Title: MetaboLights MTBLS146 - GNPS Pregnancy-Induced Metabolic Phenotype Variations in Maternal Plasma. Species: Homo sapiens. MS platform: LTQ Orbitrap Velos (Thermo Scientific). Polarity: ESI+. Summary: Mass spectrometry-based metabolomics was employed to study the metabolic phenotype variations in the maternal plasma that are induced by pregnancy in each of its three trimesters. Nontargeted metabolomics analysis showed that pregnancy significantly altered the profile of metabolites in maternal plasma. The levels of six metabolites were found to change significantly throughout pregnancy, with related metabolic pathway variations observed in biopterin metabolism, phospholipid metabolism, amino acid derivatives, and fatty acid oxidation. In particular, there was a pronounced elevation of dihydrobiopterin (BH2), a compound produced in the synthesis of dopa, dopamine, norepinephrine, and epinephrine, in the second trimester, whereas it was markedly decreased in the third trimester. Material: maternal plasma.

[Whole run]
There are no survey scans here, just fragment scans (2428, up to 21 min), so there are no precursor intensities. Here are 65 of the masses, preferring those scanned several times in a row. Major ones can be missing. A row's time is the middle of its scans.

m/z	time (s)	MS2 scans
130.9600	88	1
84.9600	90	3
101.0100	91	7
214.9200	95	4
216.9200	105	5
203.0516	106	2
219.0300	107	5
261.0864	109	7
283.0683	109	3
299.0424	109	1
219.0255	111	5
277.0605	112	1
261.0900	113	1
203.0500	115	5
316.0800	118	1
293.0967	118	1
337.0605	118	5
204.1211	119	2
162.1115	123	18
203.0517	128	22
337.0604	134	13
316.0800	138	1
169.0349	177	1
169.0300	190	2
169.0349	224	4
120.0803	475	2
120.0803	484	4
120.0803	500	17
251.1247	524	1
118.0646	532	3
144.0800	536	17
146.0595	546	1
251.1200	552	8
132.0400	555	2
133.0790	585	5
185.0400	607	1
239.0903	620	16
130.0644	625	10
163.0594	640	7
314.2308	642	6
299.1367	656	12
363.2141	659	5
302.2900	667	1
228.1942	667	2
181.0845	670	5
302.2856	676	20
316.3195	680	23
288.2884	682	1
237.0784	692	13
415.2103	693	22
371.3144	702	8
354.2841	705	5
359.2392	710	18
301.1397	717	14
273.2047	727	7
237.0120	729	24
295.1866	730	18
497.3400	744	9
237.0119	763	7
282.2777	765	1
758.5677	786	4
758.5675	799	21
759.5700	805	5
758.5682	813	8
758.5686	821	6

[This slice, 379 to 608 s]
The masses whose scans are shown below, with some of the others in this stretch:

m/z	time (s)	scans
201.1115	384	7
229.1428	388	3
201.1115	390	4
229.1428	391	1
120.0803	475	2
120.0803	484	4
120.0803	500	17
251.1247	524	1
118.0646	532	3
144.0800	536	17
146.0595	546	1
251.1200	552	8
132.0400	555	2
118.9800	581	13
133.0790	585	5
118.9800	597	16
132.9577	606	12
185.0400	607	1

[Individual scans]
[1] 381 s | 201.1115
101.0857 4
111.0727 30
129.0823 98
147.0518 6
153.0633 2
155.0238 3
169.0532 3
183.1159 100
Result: Best ion formula, uncertain: C10H17O4+. A better scan would help confirm this. Much of the strong signal is not assigned to this ion.

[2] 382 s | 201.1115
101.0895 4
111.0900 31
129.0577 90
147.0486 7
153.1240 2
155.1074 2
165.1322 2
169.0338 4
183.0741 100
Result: Best ion formula, uncertain: C10H17O4+. A better scan would help confirm this. Much of the strong signal is not assigned to this ion.

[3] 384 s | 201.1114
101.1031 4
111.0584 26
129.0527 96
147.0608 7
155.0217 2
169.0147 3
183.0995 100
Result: Best ion formula, uncertain: C10H17O4+. A better scan would help confirm this. Much of the strong signal is not assigned to this ion.

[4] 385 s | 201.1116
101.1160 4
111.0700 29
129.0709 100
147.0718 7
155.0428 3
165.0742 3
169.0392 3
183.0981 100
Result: Best ion formula, uncertain: C10H17O4+. A better scan would help confirm this.

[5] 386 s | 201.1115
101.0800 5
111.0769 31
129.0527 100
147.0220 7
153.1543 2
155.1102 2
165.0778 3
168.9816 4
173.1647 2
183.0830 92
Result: Best ion formula, uncertain: C10H17O4+. A better scan would help confirm this. Much of the strong signal is not assigned to this ion.

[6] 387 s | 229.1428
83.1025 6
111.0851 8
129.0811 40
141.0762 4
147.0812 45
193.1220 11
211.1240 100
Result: Best ion formula, uncertain: C12H21O4+. A better scan would help confirm this. Much of the strong signal is not assigned to this ion.

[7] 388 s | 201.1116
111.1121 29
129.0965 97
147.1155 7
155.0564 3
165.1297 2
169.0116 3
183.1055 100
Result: Best ion formula, uncertain: C10H17O4+. A better scan would help confirm this. Much of the strong signal is not assigned to this ion.

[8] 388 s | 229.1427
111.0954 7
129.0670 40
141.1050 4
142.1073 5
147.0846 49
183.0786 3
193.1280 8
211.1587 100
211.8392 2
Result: Best ion formula, uncertain: C12H21O4+. A better scan would help confirm this. Much of the strong signal is not assigned to this ion.

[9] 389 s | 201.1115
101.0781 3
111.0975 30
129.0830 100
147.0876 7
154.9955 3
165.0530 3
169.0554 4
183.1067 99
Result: Best ion formula, uncertain: C10H17O4+. A better scan would help confirm this. Much of the strong signal is not assigned to this ion.

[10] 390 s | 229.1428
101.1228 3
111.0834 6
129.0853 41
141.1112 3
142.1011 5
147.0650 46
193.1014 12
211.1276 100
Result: Best ion formula, uncertain: C12H21O4+. A better scan would help confirm this. Much of the strong signal is not assigned to this ion.

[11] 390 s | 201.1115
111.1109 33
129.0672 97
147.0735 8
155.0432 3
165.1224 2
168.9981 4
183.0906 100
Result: Best ion formula, uncertain: C10H17O4+. A better scan would help confirm this. Much of the strong signal is not assigned to this ion.

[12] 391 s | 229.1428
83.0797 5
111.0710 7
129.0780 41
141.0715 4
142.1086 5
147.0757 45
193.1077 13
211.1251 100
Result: Best ion formula, uncertain: C12H21O4+. A better scan would help confirm this. Much of the strong signal is not assigned to this ion.

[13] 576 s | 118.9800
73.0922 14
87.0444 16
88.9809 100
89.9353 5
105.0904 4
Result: Reads as inorganic or metal-containing ion. A better scan would help confirm this. Estimated probability 0.78.

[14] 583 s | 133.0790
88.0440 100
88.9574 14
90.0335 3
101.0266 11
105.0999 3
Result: Best ion formula, uncertain: C5H13N2S+. A better scan would help confirm this. Much of the strong signal is not assigned to this ion.

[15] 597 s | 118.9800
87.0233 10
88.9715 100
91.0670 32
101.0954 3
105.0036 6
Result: Reads as inorganic or metal-containing ion. A better scan would help confirm this. Estimated probability 0.78.

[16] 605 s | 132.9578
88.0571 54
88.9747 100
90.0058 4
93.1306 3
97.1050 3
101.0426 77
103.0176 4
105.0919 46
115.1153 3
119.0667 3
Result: Reads as inorganic or metal-containing ion. A better scan would help confirm this. Estimated probability 0.69.

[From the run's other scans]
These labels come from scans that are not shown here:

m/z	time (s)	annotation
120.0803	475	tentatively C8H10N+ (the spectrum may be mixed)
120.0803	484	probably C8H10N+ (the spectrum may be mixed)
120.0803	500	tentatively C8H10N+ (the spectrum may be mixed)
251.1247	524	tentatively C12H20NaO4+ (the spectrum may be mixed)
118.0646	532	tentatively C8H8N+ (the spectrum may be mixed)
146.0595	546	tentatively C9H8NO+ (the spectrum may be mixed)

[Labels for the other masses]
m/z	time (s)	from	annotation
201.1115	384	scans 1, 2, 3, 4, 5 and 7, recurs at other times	tentatively C10H17O4+ (the spectrum may be mixed) (perhaps background, or a peak's tail)
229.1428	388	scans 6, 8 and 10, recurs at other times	tentatively C12H21O4+ (the spectrum may be mixed) (perhaps background, or a peak's tail)
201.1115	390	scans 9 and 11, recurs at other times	tentatively C10H17O4+ (the spectrum may be mixed) (perhaps background, or a peak's tail)
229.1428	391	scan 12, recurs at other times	tentatively C12H21O4+ (the spectrum may be mixed) (perhaps background, or a peak's tail)
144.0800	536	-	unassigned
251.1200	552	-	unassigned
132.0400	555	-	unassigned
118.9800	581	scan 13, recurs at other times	probably an inorganic or metal-containing ion (perhaps background, or a peak's tail)
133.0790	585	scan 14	tentatively C5H13N2S+ (the spectrum may be mixed)
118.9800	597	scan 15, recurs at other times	probably an inorganic or metal-containing ion (perhaps background, or a peak's tail)
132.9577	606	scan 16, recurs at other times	probably an inorganic or metal-containing ion (perhaps background, or a peak's tail)
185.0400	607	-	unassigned